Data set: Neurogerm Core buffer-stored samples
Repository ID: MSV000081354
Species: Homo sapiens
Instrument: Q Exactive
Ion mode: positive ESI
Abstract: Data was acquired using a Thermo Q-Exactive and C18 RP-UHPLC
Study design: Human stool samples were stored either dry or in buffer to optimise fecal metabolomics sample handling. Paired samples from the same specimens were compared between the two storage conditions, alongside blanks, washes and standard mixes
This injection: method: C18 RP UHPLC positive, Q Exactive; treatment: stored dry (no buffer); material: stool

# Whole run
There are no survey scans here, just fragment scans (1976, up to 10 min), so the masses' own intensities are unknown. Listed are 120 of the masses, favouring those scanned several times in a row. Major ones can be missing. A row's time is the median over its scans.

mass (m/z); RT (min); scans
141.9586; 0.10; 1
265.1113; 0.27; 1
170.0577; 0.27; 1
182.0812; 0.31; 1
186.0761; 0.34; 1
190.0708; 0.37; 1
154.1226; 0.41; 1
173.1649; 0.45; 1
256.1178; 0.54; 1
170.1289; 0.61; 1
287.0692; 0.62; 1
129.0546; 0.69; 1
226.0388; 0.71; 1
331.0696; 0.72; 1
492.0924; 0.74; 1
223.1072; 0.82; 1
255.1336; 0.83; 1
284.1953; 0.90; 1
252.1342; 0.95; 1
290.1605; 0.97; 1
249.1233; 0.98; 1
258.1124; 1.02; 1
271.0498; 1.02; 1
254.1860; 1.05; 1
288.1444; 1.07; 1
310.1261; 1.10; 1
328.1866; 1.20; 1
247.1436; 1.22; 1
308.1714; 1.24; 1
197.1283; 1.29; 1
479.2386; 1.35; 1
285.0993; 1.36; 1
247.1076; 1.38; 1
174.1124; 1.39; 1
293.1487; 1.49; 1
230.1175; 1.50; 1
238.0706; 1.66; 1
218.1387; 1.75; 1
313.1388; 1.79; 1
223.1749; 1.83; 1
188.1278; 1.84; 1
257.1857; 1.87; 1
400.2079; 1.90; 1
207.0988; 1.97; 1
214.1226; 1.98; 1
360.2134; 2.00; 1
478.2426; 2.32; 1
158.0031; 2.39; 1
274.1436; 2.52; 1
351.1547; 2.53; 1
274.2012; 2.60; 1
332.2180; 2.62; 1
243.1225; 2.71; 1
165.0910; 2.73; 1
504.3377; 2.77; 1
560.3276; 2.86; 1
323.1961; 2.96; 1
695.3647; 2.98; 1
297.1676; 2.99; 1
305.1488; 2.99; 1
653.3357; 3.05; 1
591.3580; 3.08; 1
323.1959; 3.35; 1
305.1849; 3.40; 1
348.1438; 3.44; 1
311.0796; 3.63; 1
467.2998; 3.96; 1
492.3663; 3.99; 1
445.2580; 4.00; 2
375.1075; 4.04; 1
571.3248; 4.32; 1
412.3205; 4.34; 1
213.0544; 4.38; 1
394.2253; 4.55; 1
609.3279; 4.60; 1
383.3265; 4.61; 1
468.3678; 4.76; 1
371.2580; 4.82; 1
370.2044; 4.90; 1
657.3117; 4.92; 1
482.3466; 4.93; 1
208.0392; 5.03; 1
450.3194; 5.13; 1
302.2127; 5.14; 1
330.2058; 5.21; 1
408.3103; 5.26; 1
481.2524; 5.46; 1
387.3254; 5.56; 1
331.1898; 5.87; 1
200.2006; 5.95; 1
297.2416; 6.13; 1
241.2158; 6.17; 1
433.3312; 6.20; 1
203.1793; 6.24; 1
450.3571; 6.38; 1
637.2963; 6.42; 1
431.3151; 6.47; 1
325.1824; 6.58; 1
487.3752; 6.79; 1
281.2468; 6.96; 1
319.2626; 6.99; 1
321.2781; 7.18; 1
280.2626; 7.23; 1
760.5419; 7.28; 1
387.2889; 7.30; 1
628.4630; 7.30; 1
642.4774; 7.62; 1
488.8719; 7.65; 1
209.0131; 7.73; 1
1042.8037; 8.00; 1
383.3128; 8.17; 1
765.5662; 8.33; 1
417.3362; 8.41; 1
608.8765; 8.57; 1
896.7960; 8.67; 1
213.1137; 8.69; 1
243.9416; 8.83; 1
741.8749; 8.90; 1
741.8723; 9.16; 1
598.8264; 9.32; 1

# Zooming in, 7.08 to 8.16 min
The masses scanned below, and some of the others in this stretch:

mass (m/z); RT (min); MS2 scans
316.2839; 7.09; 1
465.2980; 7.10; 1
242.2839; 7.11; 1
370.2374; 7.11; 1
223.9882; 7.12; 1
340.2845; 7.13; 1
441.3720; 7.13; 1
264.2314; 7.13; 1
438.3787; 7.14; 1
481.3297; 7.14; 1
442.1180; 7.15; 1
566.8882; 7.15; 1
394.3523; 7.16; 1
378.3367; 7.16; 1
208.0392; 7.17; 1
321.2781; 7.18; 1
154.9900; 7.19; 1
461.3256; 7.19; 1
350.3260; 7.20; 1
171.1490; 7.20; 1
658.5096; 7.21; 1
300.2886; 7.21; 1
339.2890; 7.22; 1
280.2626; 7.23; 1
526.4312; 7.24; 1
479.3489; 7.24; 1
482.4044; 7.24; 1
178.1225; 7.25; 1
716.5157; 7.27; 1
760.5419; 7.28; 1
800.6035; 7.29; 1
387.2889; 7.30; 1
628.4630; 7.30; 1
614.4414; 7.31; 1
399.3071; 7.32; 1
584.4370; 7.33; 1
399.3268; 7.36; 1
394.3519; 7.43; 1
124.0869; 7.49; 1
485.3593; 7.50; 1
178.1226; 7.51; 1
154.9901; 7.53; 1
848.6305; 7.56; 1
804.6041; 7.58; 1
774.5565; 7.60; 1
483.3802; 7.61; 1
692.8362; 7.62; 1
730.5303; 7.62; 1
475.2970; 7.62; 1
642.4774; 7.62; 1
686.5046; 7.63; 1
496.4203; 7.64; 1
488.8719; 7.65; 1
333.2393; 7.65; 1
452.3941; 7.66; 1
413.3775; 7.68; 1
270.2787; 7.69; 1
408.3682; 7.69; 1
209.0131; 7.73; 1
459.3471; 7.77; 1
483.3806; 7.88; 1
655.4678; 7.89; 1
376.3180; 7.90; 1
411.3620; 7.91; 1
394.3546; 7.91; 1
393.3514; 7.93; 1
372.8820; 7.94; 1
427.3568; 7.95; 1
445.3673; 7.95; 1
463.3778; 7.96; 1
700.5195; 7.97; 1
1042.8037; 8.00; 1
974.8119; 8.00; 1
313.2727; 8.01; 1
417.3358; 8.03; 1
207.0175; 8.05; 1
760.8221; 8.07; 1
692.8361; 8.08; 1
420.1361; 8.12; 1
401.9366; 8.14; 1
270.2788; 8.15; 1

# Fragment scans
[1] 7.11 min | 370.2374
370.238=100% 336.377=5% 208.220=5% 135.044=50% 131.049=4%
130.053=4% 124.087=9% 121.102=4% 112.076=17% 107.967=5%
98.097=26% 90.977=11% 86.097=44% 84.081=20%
Ion C23H32NO3+, likely [M+H]+ of C23H31NO3; structure open. Likely class: Benzodioxoles.
Possible structures for C23H31NO3 [M+H]+ (probability): 47% O=C(C=CCCCCCCC=Cc1ccc2c(c1)OCO2)N1CCCCC1; 53% not listed
Assigned peaks: m/z 84.081 C5H10N+; m/z 86.097 C5H12N+; m/z 98.097 C6H12N+; m/z 112.076 C6H10NO+; m/z 121.102 C9H13+; m/z 131.049 C9H7O+; m/z 135.044 C8H7O2+; m/z 370.238 precursor

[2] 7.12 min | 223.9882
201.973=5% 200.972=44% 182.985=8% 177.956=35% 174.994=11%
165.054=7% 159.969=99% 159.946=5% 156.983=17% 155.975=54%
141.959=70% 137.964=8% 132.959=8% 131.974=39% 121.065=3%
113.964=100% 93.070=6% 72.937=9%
Reads as inorganic or metal-containing ion.

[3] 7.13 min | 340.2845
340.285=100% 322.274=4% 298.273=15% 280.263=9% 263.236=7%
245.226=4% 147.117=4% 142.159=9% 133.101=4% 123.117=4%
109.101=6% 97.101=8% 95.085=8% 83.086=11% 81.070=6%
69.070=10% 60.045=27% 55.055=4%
Ion C20H38NO3+, likely [M+H]+ of C20H37NO3; structure open.
Assigned peaks: m/z 55.055 C4H7+; m/z 60.045 C2H6NO+; m/z 69.070 C5H9+; m/z 81.070 C6H9+; m/z 83.086 C6H11+; m/z 95.085 C7H11+; m/z 97.101 C7H13+; m/z 109.101 C8H13+; m/z 123.117 C9H15+; m/z 133.101 C10H13+; m/z 142.159 C9H20N+; m/z 147.117 C11H15+; m/z 245.226 C18H29+; m/z 263.236 C18H31O+; m/z 280.263 C18H34NO+; m/z 298.273 C18H36NO2+; m/z 322.274 C20H36NO2+; m/z 340.285 precursor

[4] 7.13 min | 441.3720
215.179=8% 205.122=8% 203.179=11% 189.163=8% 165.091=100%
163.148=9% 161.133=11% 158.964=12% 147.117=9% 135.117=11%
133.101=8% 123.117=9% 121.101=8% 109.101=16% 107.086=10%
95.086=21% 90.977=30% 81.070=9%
[M+H]+ of C30H48O2; best candidate, uncertain: Soyaspongenol C, CC1(C)C=CC2(C)CCC3(C)C(=CCC4C5(C)CCC(O)C(C)(CO)C5CCC43C)C2C1. Likely class: Prenol lipids.
Possible structures for C30H48O2 [M+H]+ (probability): 57% Soyaspongenol C, CC1(C)C=CC2(C)CCC3(C)C(=CCC4C5(C)CCC(O)C(C)(CO)C5CCC43C)C2C1; 8% allobetulone, CC1(C)CCC23CCC4(C)C(CCC5C6(C)CCC(=O)C(C)(C)C6CCC54C)C2C1OC3; 6% Karounidiol, CC1(CO)CCC2(C)CCC3(C)C4=CCC5C(C)(CCC(O)C5(C)C)C4=CCC3(C)C2C1; 4% Mupinensisone, CC1(CO)CCC2(C)CCC3(C)C(=CCC4C5(C)CCC(=O)C(C)(C)C5CCC43C)C2C1; 25% not listed
Assigned peaks: m/z 81.070 C6H9+; m/z 95.086 C7H11+; m/z 107.086 C8H11+; m/z 109.101 C8H13+; m/z 121.101 C9H13+; m/z 123.117 C9H15+; m/z 133.101 C10H13+; m/z 135.117 C10H15+; m/z 147.117 C11H15+; m/z 161.133 C12H17+; m/z 163.148 C12H19+; m/z 165.091 C10H13O2+; m/z 189.163 C14H21+; m/z 203.179 C15H23+; m/z 205.122 C13H17O2+; m/z 215.179 C16H23+

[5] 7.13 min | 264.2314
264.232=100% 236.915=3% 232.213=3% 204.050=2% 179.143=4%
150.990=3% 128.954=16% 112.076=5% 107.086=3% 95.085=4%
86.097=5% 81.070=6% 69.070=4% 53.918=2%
Ion formula probably C17H30NO+.
Possible structures for C17H29NO [M+H]+ (probability): 10% CC(CC1CC2=C(CC1(C)C)C(C)(C)CCC2)=NO; 6% 5,9,13-trimethyltetradeca-4,8,12-trienamide, CC(C)=CCCC(C)=CCCC(C)=CCCC(N)=O; 84% not listed
Assigned peaks: m/z 69.070 C5H9+; m/z 81.070 C6H9+; m/z 86.097 C5H12N+; m/z 95.085 C7H11+; m/z 107.086 C8H11+; m/z 112.076 C6H10NO+; m/z 179.143 C12H19O+; m/z 264.232 precursor

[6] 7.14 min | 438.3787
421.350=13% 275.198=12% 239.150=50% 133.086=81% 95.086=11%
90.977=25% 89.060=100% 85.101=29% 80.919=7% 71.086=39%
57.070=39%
Ion C23H52NO6+, likely [M+NH4]+ of C23H48O6; structure open. Likely class: Organooxygen compounds.
Assigned peaks: m/z 57.070 C4H9+; m/z 71.086 C5H11+; m/z 85.101 C6H13+; m/z 95.086 C7H11+; m/z 239.150 C10H23O6+

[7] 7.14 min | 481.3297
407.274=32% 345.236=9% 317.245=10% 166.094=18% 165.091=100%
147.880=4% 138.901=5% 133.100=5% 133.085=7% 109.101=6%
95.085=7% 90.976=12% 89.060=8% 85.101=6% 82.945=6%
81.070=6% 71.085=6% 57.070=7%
Low-mass fragments fit 109.101 C8H13+, 95.085 C7H11+, 89.060 C4H9O2+, 85.101 C6H13+, 81.070 C6H9+, 71.085 C5H11+, 57.070 C4H9+.

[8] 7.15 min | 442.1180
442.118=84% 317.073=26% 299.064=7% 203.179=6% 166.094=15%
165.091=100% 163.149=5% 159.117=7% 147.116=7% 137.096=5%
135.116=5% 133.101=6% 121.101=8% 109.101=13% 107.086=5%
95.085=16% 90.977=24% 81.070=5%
[M+Na]+ of C20H19F2N3O5; probably Dolutegravir, CC1CCOC2Cn3cc(C(=O)NCc4ccc(F)cc4F)c(=O)c(O)c3C(=O)N12 or a near isomer. Likely class: Pyridines and derivatives. This scan alone may not settle the call.
Possible structures for C20H19F2N3O5 [M+Na]+ (probability): 43% Dolutegravir, CC1CCOC2Cn3cc(C(=O)NCc4ccc(F)cc4F)c(=O)c(O)c3C(=O)N12; 4% CC1CCOC2Cn3cc(C(=O)NCc4c(F)cccc4F)c(=O)c(O)c3C(=O)N12; 3% CC(CCO)n1ccn2cc(C(=O)NCc3ccc(F)cc3F)c(=O)c(O)c2c1=O; 50% not listed
Assigned peaks: m/z 81.070 C6H9+; m/z 95.085 C7H11+; m/z 109.101 C8H13+; m/z 121.101 C9H13+; m/z 135.116 C10H15+; m/z 137.096 C9H13O+; m/z 147.116 C11H15+; m/z 442.118 precursor

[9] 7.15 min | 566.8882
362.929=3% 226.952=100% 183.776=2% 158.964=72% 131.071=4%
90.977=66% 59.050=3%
Reads as salt cluster ion.

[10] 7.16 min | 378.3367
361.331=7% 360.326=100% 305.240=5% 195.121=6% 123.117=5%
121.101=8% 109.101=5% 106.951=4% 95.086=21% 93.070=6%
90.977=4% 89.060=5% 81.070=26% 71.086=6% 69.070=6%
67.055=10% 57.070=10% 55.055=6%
Composition C24H44NO2+; not identified further.
Assigned peaks: m/z 55.055 C4H7+; m/z 57.070 C4H9+; m/z 67.055 C5H7+; m/z 69.070 C5H9+; m/z 71.086 C5H11+; m/z 81.070 C6H9+; m/z 93.070 C7H9+; m/z 95.086 C7H11+; m/z 109.101 C8H13+; m/z 121.101 C9H13+; m/z 123.117 C9H15+; m/z 360.326 C24H42NO+

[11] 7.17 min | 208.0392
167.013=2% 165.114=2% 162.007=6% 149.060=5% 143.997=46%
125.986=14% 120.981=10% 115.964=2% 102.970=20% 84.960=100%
Reads as calcium adduct ion (CaC7H10N3O2+).

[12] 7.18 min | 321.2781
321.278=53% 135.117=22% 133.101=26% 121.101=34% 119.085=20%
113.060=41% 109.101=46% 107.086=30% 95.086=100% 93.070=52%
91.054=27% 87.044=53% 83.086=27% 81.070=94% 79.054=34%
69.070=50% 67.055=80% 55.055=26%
Composition C21H37O2+; not identified further.
Assigned peaks: m/z 55.055 C4H7+; m/z 67.055 C5H7+; m/z 69.070 C5H9+; m/z 79.054 C6H7+; m/z 81.070 C6H9+; m/z 83.086 C6H11+; m/z 87.044 C4H7O2+; m/z 91.054 C7H7+; m/z 93.070 C7H9+; m/z 95.086 C7H11+; m/z 107.086 C8H11+; m/z 109.101 C8H13+; m/z 113.060 C6H9O2+; m/z 119.085 C9H11+; m/z 121.101 C9H13+; m/z 133.101 C10H13+; m/z 135.117 C10H15+; m/z 321.278 precursor

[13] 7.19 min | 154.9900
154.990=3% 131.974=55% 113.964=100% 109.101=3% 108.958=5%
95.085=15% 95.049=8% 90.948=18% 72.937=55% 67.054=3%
Reads as inorganic or metal-containing ion.

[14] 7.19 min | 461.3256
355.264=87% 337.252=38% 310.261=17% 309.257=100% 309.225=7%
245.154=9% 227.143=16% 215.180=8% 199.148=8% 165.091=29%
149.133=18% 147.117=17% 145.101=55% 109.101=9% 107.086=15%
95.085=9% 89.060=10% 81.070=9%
Ion C28H45O5+, likely [M+H]+ of C28H44O5; structure open. Likely class: Steroids and steroid derivatives.
Possible structures (probability): 12% CC(CCC(=O)OCCOCCO)C1CCC2C3CCC4CC(O)CCC4(C)C3CC(=O)C12C as [M+H-H2O]+ (in silico); 10% CCOC(=O)C1CCC2(C)C(CCC3C2CC(=O)C2(C)C(C(C)CCC(=O)OC)CCC32)C1 as [M+H]+; 9% CC(CCC(=O)OCC=CCO)C1CCC2C3CCC4CC(O)CCC4(C)C3CC(=O)C12C as [M+H]+; 3% CCOC(=O)CCC(C)C1CCC2C3CCC4CC(OC(C)=O)CCC4(C)C3CC(=O)C12C as [M+H]+; 66% not listed
Assigned peaks: m/z 81.070 C6H9+; m/z 95.085 C7H11+; m/z 107.086 C8H11+; m/z 109.101 C8H13+; m/z 145.101 C11H13+; m/z 147.117 C11H15+; m/z 149.133 C11H17+; m/z 165.091 C10H13O2+; m/z 199.148 C15H19+; m/z 215.180 C16H23+; m/z 227.143 C16H19O+; m/z 245.154 C16H21O2+; m/z 309.257 C23H33+; m/z 355.264 C24H35O2+

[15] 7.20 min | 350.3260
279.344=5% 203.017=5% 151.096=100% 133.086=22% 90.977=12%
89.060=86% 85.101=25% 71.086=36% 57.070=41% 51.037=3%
[M+NH4]+ of C19H40O4; a weak lead is 2-[2-(2-tridecoxyethoxy)ethoxy]ethanol, CCCCCCCCCCCCCOCCOCCOCCO or something close to it. Likely class: Organooxygen compounds.
Assigned peaks: m/z 57.070 C4H9+; m/z 71.086 C5H11+; m/z 85.101 C6H13+; m/z 151.096 C6H15O4+

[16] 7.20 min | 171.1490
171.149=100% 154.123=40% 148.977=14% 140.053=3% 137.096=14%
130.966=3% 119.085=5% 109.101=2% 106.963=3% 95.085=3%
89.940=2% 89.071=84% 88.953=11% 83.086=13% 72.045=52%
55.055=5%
[M+H]+ of C9H18N2O; best candidate, uncertain: 3-Cyclohexyl-1,1-dimethylurea, CN(C)C(=O)NC1CCCCC1.
Possible structures for C9H18N2O [M+H]+ (probability): 53% 3-Cyclohexyl-1,1-dimethylurea, CN(C)C(=O)NC1CCCCC1; 47% not listed
Assigned peaks: m/z 55.055 C4H7+; m/z 72.045 C3H6NO+; m/z 83.086 C6H11+; m/z 89.071 C3H9N2O+; m/z 154.123 C9H16NO+; m/z 171.149 precursor

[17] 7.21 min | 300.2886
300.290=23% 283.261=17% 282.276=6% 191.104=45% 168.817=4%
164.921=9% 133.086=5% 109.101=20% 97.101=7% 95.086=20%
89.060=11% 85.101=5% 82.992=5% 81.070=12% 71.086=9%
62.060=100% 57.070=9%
Lipid: NAE 16:0 (C18H37NO2, [M+H]+).
Assigned peaks: m/z 57.070 C4H9+; m/z 62.060 C2H8NO+; m/z 71.086 C5H11+; m/z 81.070 C6H9+; m/z 85.101 C6H13+; m/z 95.086 C7H11+; m/z 97.101 C7H13+; m/z 109.101 C8H13+; m/z 300.290 precursor

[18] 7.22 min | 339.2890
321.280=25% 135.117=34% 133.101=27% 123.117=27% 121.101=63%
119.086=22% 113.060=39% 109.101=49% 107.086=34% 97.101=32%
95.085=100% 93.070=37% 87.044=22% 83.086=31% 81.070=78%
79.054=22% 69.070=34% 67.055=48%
Composition C21H39O3+; not identified further.
Assigned peaks: m/z 67.055 C5H7+; m/z 69.070 C5H9+; m/z 79.054 C6H7+; m/z 81.070 C6H9+; m/z 83.086 C6H11+; m/z 87.044 C4H7O2+; m/z 93.070 C7H9+; m/z 95.085 C7H11+; m/z 97.101 C7H13+; m/z 107.086 C8H11+; m/z 109.101 C8H13+; m/z 113.060 C6H9O2+; m/z 119.086 C9H11+; m/z 121.101 C9H13+; m/z 123.117 C9H15+; m/z 133.101 C10H13+; m/z 135.117 C10H15+; m/z 321.280 C21H37O2+

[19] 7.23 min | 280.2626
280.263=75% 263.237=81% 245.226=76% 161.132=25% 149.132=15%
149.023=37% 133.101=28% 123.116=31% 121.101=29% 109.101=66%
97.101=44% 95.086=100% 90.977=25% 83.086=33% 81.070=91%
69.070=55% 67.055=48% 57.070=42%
A weak lead: FA 18:2 amide, C18H33NO, [M+H]+.
Assigned peaks: m/z 57.070 C4H9+; m/z 67.055 C5H7+; m/z 69.070 C5H9+; m/z 81.070 C6H9+; m/z 83.086 C6H11+; m/z 95.086 C7H11+; m/z 97.101 C7H13+; m/z 109.101 C8H13+; m/z 121.101 C9H13+; m/z 123.116 C9H15+; m/z 133.101 C10H13+; m/z 149.132 C11H17+; m/z 245.226 C18H29+; m/z 263.237 C18H31O+; m/z 280.263 precursor

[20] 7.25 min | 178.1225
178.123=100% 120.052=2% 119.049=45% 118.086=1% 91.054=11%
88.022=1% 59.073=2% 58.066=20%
Composition C11H16NO+; not identified further. Likely class: Benzene and substituted derivatives.
Possible structures for C11H16NO [M]+ (probability): 34% (3-formylphenyl)methyl-trimethylazanium, C[N+](C)(C)Cc1cccc(C=O)c1; 27% (2-formylphenyl)methyl-trimethylazanium, C[N+](C)(C)Cc1ccccc1C=O; 16% trimethyl(phenacyl)azanium, C[N+](C)(C)CC(=O)c1ccccc1; 4% (4-formylphenyl)methyl-trimethylazanium, C[N+](C)(C)Cc1ccc(C=O)cc1; 19% not listed
Assigned peaks: m/z 58.066 C3H8N+; m/z 91.054 C7H7+; m/z 119.049 C8H7O+; m/z 178.123 precursor

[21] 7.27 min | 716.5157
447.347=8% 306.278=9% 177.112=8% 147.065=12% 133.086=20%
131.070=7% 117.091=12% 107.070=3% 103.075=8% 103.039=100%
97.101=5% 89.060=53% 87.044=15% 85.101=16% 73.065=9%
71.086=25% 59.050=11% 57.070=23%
Ion C35H74NO13+, likely [M+NH4]+ of C35H70O13; structure open.
Possible structures for C35H70O13 [M+NH4]+ (probability): 49% CCCCCCCCCCCCCOCCOCCOCCOCCOCCOCCOCCOCCOCCOCCOCC(=O)O; 51% not listed
Assigned peaks: m/z 57.070 C4H9+; m/z 59.050 C3H7O+; m/z 71.086 C5H11+; m/z 73.065 C4H9O+; m/z 85.101 C6H13+; m/z 87.044 C4H7O2+; m/z 89.060 C4H9O2+; m/z 97.101 C7H13+; m/z 103.039 C4H7O3+; m/z 103.075 C5H11O2+; m/z 117.091 C6H13O2+; m/z 131.070 C6H11O3+; m/z 133.086 C6H13O3+; m/z 147.065 C6H11O4+; m/z 177.112 C8H17O4+; m/z 306.278 C20H36NO+

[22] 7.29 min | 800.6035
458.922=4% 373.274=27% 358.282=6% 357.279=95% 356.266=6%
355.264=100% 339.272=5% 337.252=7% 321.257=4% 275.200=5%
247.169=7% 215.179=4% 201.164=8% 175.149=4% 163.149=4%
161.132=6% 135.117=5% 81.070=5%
[M+NH4]+ of C48H78O8; a weak lead is CC(CCC(=O)O)C1CCC2C3C(O)CC4CC(OC(=O)CCC(C)C5CCC6C7C(O)CC8CC(O)CCC8(C)C7CC(O)C56C)CCC4(C)C3CCC12C or something close to it. Likely class: Steroids and steroid derivatives.
Possible structures for C48H78O8 [M+NH4]+ (probability): 20% CC(CCC(=O)O)C1CCC2C3C(O)CC4CC(OC(=O)CCC(C)C5CCC6C7C(O)CC8CC(O)CCC8(C)C7CC(O)C56C)CCC4(C)C3CCC12C; 11% CC(CCC(=O)OC1CCC2(C)C(C1)CC(O)C1C2CC(O)C2(C)C(C(C)CCC(=O)O)CCC12)C1CCC2C3C(O)CC4CC(O)CCC4(C)C3CCC12C; 5% CC(CCC(=O)OC1CCC2(C)C(C1)CC(O)C1C2CC(O)C2(C)C(C(C)CCC(=O)O)CCC12)C1CCC2C3CCC4CC(O)CCC4(C)C3CC(O)C12C; 64% not listed
Assigned peaks: m/z 81.070 C6H9+; m/z 135.117 C10H15+; m/z 161.132 C12H17+; m/z 163.149 C12H19+; m/z 201.164 C15H21+; m/z 215.179 C16H23+; m/z 247.169 C16H23O2+; m/z 275.200 C18H27O2+; m/z 321.257 C24H33+; m/z 337.252 C24H33O+; m/z 355.264 C24H35O2+; m/z 357.279 C24H37O2+; m/z 373.274 C24H37O3+

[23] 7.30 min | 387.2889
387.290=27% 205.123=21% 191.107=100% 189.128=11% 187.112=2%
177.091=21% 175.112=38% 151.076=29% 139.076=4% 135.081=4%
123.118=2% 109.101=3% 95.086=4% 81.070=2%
Ion formula probably C25H39O3+.
Assigned peaks: m/z 95.086 C7H11+; m/z 139.076 C8H11O2+; m/z 151.076 C9H11O2+; m/z 175.112 C12H15O+; m/z 177.091 C11H13O2+; m/z 189.128 C13H17O+; m/z 191.107 C12H15O2+; m/z 205.123 C13H17O2+; m/z 387.290 precursor

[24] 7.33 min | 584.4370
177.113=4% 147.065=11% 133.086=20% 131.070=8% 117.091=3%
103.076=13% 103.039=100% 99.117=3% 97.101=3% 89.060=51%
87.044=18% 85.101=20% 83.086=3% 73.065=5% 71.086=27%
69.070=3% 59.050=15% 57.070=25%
Ion C29H62NO10+, likely [M+NH4]+ of C29H58O10; structure open. Likely class: Carboxylic acids and derivatives.
Possible structures for C29H58O10 [M+NH4]+ (probability): 50% CCCCCCCCCCCCCOCCOCCOCCOCCOCCOCCOCCOCC(=O)O; 50% not listed
Assigned peaks: m/z 57.070 C4H9+; m/z 59.050 C3H7O+; m/z 71.086 C5H11+; m/z 73.065 C4H9O+; m/z 85.101 C6H13+; m/z 87.044 C4H7O2+; m/z 89.060 C4H9O2+; m/z 103.039 C4H7O3+; m/z 103.076 C5H11O2+; m/z 131.070 C6H11O3+; m/z 133.086 C6H13O3+; m/z 147.065 C6H11O4+; m/z 177.113 C8H17O4+

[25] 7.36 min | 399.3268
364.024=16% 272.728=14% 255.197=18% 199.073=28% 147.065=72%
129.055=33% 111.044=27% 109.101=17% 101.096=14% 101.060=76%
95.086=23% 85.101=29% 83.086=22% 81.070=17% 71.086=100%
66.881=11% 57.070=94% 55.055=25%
Ion formula probably C27H43O2+. This scan alone may not settle the call.
Possible structures for C27H44O3 [M+H-H2O]+ (probability): 10% 3-Epicabraleahydroxylactone, CC1(C2CCC3(C)C2CCC2C4(C)CCC(O)C(C)(C)C4CCC23C)CCC(=O)O1; 90% not listed
Assigned peaks: m/z 55.055 C4H7+; m/z 57.070 C4H9+; m/z 71.086 C5H11+; m/z 81.070 C6H9+; m/z 83.086 C6H11+; m/z 85.101 C6H13+; m/z 95.086 C7H11+; m/z 101.060 C5H9O2+; m/z 101.096 C6H13O+; m/z 109.101 C8H13+; m/z 111.044 C6H7O2+

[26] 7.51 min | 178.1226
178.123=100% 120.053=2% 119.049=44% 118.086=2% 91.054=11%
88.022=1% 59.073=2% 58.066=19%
Composition C11H16NO+; not identified further. Likely class: Benzene and substituted derivatives.
Possible structures for C11H16NO [M]+ (probability): 34% (3-formylphenyl)methyl-trimethylazanium, C[N+](C)(C)Cc1cccc(C=O)c1; 27% (2-formylphenyl)methyl-trimethylazanium, C[N+](C)(C)Cc1ccccc1C=O; 16% trimethyl(phenacyl)azanium, C[N+](C)(C)CC(=O)c1ccccc1; 4% (4-formylphenyl)methyl-trimethylazanium, C[N+](C)(C)Cc1ccc(C=O)cc1; 19% not listed
Assigned peaks: m/z 58.066 C3H8N+; m/z 91.054 C7H7+; m/z 119.049 C8H7O+; m/z 178.123 precursor

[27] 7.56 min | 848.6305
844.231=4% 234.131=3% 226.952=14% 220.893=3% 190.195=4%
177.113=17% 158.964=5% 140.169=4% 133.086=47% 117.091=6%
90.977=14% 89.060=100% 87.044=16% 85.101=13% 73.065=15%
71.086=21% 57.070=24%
Ion C42H90NO15+, likely [M+NH4]+ of C42H86O15; structure open. Likely class: Organooxygen compounds.
Assigned peaks: m/z 57.070 C4H9+; m/z 71.086 C5H11+; m/z 73.065 C4H9O+; m/z 85.101 C6H13+; m/z 87.044 C4H7O2+; m/z 89.060 C4H9O2+; m/z 117.091 C6H13O2+; m/z 133.086 C6H13O3+; m/z 177.113 C8H17O4+

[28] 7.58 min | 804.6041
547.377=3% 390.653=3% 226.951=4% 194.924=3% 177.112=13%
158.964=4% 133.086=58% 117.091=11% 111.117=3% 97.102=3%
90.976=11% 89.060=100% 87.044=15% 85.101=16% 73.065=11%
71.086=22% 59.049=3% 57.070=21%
[M+NH4]+ of C40H82O14; a weak lead is CCCCCCCCCCCCCCOCCOCCOCCOCCOCCOCCOCCOCCOCCOCCOCCOCCOCCO or something close to it. Likely class: Organooxygen compounds.
Assigned peaks: m/z 57.070 C4H9+; m/z 71.086 C5H11+; m/z 73.065 C4H9O+; m/z 85.101 C6H13+; m/z 87.044 C4H7O2+; m/z 89.060 C4H9O2+; m/z 117.091 C6H13O2+; m/z 133.086 C6H13O3+; m/z 177.112 C8H17O4+

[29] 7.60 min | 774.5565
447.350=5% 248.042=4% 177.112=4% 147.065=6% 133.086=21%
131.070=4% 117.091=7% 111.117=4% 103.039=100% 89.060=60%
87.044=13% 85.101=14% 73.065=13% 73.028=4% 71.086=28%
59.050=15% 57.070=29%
Ion C38H80NO14+, likely [M+NH4]+ of C38H76O14; structure open. Likely class: Carboxylic acids and derivatives.
Assigned peaks: m/z 57.070 C4H9+; m/z 59.050 C3H7O+; m/z 71.086 C5H11+; m/z 73.065 C4H9O+; m/z 85.101 C6H13+; m/z 87.044 C4H7O2+; m/z 89.060 C4H9O2+; m/z 103.039 C4H7O3+; m/z 111.117 C8H15+; m/z 117.091 C6H13O2+; m/z 131.070 C6H11O3+; m/z 133.086 C6H13O3+; m/z 147.065 C6H11O4+; m/z 177.112 C8H17O4+

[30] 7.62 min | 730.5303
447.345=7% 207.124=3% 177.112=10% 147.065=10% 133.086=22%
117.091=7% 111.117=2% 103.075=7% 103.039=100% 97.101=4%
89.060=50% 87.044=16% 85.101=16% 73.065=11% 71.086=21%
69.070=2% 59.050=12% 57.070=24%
Ion C36H76NO13+, likely [M+NH4]+ of C36H72O13; structure open. Likely class: Carboxylic acids and derivatives.
Assigned peaks: m/z 57.070 C4H9+; m/z 59.050 C3H7O+; m/z 71.086 C5H11+; m/z 73.065 C4H9O+; m/z 85.101 C6H13+; m/z 87.044 C4H7O2+; m/z 89.060 C4H9O2+; m/z 103.039 C4H7O3+; m/z 103.075 C5H11O2+; m/z 117.091 C6H13O2+; m/z 133.086 C6H13O3+; m/z 147.065 C6H11O4+; m/z 177.112 C8H17O4+

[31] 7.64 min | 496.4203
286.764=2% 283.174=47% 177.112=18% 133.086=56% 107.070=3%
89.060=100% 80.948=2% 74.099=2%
Ion C26H58NO7+, likely [M+NH4]+ of C26H54O7; structure open. Likely class: Organooxygen compounds.
Assigned peaks: m/z 283.174 C12H27O7+

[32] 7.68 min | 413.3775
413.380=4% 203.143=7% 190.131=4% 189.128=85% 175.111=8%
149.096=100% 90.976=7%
Composition C29H49O+; not identified further. Likely class: Prenol lipids.
Assigned peaks: m/z 149.096 C10H13O+; m/z 175.111 C12H15O+; m/z 189.128 C13H17O+; m/z 203.143 C14H19O+; m/z 413.380 precursor

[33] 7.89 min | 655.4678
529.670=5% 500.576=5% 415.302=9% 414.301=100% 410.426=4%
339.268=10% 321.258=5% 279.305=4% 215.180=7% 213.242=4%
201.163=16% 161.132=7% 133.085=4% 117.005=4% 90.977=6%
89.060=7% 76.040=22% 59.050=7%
Ion formula probably C39H63N2O6+.
Assigned peaks: m/z 59.050 C3H7O+; m/z 76.040 C2H6NO2+; m/z 161.132 C12H17+; m/z 201.163 C15H21+; m/z 215.180 C16H23+; m/z 279.305 C20H39+; m/z 321.258 C24H33+; m/z 339.268 C24H35O+; m/z 414.301 C26H40NO3+

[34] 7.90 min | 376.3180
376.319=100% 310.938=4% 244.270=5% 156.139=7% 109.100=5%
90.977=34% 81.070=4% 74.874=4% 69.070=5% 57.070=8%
Low-mass fragments fit 156.139 C9H18NO+, 81.070 C6H9+, 69.070 C5H9+, 57.070 C4H9+.

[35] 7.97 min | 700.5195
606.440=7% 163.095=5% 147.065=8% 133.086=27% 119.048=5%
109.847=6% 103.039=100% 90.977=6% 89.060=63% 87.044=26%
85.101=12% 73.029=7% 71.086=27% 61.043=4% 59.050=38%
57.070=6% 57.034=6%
[M+NH4]+ of C35H70O12; a weak lead is CCCCCCCCCCCCCCCOCCOCCOCCOCCOCCOCCOCCOCCOCCOCC(=O)O or something close to it. Likely class: Carboxylic acids and derivatives.
Assigned peaks: m/z 57.034 C3H5O+; m/z 57.070 C4H9+; m/z 59.050 C3H7O+; m/z 71.086 C5H11+; m/z 73.029 C3H5O2+; m/z 85.101 C6H13+; m/z 87.044 C4H7O2+; m/z 89.060 C4H9O2+; m/z 103.039 C4H7O3+; m/z 133.086 C6H13O3+; m/z 147.065 C6H11O4+

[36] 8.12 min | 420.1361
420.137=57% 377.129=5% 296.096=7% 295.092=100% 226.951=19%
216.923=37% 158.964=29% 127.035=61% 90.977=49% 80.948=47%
Dolutegravir, CC1CCOC2Cn3cc(C(=O)NCc4ccc(F)cc4F)c(=O)c(O)c3C(=O)N12 or a close isomer (C20H19F2N3O5, [M+H]+).

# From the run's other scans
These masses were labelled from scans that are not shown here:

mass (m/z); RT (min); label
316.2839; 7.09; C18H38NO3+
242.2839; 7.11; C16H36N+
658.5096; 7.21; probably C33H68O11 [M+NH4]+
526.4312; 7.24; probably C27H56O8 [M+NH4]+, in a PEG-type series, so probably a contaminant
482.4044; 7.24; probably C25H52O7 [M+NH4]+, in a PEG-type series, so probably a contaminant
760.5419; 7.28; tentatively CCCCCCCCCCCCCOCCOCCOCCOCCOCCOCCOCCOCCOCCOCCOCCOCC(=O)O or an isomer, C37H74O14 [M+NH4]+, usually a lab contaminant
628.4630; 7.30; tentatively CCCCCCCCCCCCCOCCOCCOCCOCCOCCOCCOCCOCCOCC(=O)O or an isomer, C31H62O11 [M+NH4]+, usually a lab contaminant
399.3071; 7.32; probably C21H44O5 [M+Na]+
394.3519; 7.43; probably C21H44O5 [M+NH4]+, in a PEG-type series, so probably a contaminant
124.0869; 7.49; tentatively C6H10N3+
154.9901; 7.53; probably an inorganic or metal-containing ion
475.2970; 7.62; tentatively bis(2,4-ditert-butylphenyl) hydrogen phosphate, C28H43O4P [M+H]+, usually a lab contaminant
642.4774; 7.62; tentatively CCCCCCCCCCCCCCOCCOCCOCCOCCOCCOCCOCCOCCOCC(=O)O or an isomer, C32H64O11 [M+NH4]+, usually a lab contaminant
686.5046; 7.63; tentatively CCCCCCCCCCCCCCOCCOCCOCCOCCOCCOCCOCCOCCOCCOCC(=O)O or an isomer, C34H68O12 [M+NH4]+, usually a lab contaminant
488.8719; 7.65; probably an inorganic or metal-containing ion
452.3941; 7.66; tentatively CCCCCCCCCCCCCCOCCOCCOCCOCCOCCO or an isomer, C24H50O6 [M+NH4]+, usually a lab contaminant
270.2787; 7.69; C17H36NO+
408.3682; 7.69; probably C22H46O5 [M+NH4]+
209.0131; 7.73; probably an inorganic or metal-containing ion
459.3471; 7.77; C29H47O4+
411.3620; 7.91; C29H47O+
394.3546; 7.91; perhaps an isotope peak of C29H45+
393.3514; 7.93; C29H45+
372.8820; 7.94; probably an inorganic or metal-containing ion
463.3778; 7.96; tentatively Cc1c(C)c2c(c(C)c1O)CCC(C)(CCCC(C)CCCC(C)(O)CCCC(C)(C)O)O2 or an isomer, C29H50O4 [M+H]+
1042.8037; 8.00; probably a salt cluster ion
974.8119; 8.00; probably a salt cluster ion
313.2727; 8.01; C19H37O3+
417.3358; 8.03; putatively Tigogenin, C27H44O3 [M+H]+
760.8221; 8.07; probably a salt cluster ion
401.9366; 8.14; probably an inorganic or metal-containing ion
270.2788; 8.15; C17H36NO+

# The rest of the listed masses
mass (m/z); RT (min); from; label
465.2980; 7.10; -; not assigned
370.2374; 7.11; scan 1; probably C23H31NO3 [M+H]+
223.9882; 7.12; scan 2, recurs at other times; probably an inorganic or metal-containing ion (perhaps background, or a peak's tail)
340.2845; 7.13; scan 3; probably C20H37NO3 [M+H]+
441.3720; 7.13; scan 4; tentatively Soyaspongenol C, C30H48O2 [M+H]+
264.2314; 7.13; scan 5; tentatively C17H30NO+
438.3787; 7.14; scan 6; probably C23H48O6 [M+NH4]+, in a PEG-type series, so probably a contaminant
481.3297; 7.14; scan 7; not assigned
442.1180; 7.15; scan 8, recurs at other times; likely Dolutegravir or an isomer, C20H19F2N3O5 [M+Na]+ (perhaps background, or a peak's tail)
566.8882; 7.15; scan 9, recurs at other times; probably a salt cluster ion (perhaps background, or a peak's tail)
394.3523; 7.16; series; probably an ethoxylated polymer, one of a series 44.026 Da apart in neutral mass
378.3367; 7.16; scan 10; C24H44NO2+
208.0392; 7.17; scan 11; probably a calcium adduct ion
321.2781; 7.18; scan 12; C21H37O2+
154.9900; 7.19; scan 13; probably an inorganic or metal-containing ion
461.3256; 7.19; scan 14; probably C28H44O5 [M+H]+
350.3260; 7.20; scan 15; tentatively 2-[2-(2-tridecoxyethoxy)ethoxy]ethanol or an isomer, C19H40O4 [M+NH4]+, usually a lab contaminant
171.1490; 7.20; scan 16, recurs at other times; tentatively 3-Cyclohexyl-1,1-dimethylurea, C9H18N2O [M+H]+ (perhaps background, or a peak's tail)
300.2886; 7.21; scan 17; NAE 16:0, C18H37NO2 [M+H]+
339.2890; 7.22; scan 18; C21H39O3+
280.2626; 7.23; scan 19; tentatively FA 18:2 amide, C18H33NO [M+H]+
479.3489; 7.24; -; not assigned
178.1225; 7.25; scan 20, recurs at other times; C11H16NO+ (perhaps background, or a peak's tail)
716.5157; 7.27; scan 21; probably C35H70O13 [M+NH4]+
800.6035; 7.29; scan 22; tentatively CC(CCC(=O)O)C1CCC2C3C(O)CC4CC(OC(=O)CCC(C)C5CCC6C7C(O)CC8CC(O)CCC8(C)C7CC(O)C56C)CCC4(C)C3CCC12C or an isomer, C48H78O8 [M+NH4]+
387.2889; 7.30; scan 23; tentatively C25H39O3+
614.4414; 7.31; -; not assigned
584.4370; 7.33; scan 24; probably C29H58O10 [M+NH4]+
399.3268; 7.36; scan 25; tentatively C27H43O2+
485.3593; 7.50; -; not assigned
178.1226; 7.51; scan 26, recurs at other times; C11H16NO+ (perhaps background, or a peak's tail)
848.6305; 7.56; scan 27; probably C42H86O15 [M+NH4]+
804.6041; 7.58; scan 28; tentatively CCCCCCCCCCCCCCOCCOCCOCCOCCOCCOCCOCCOCCOCCOCCOCCOCCOCCO or an isomer, C40H82O14 [M+NH4]+, usually a lab contaminant
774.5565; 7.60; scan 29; probably C38H76O14 [M+NH4]+
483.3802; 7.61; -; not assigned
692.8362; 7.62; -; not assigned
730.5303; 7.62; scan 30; probably C36H72O13 [M+NH4]+
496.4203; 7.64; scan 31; probably C26H54O7 [M+NH4]+
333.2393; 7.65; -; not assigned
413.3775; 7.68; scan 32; C29H49O+
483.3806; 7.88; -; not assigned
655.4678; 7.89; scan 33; tentatively C39H63N2O6+
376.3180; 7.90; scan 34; not assigned
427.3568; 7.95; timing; probably [M+H-2H2O]+ of the molecule that gives 463.3778 (C29H50O4)
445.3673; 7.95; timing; probably [M+H-H2O]+ of the molecule that gives 463.3778 (C29H50O4)
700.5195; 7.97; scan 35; tentatively CCCCCCCCCCCCCCCOCCOCCOCCOCCOCCOCCOCCOCCOCCOCC(=O)O or an isomer, C35H70O12 [M+NH4]+, usually a lab contaminant
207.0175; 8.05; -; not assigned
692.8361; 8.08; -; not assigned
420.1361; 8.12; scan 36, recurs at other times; likely Dolutegravir or an isomer, C20H19F2N3O5 [M+H]+ (perhaps background, or a peak's tail)

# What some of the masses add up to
- At 7.96 min, 3 masses probably come from one molecule, tentatively Cc1c(C)c2c(c(C)c1O)CCC(C)(CCCC(C)CCCC(C)(O)CCCC(C)(C)O)O2 or an isomer (C29H50O4): 463.3778 [M+H]+, 445.3673 [M+H-H2O]+ and 427.3568 [M+H-2H2O]+.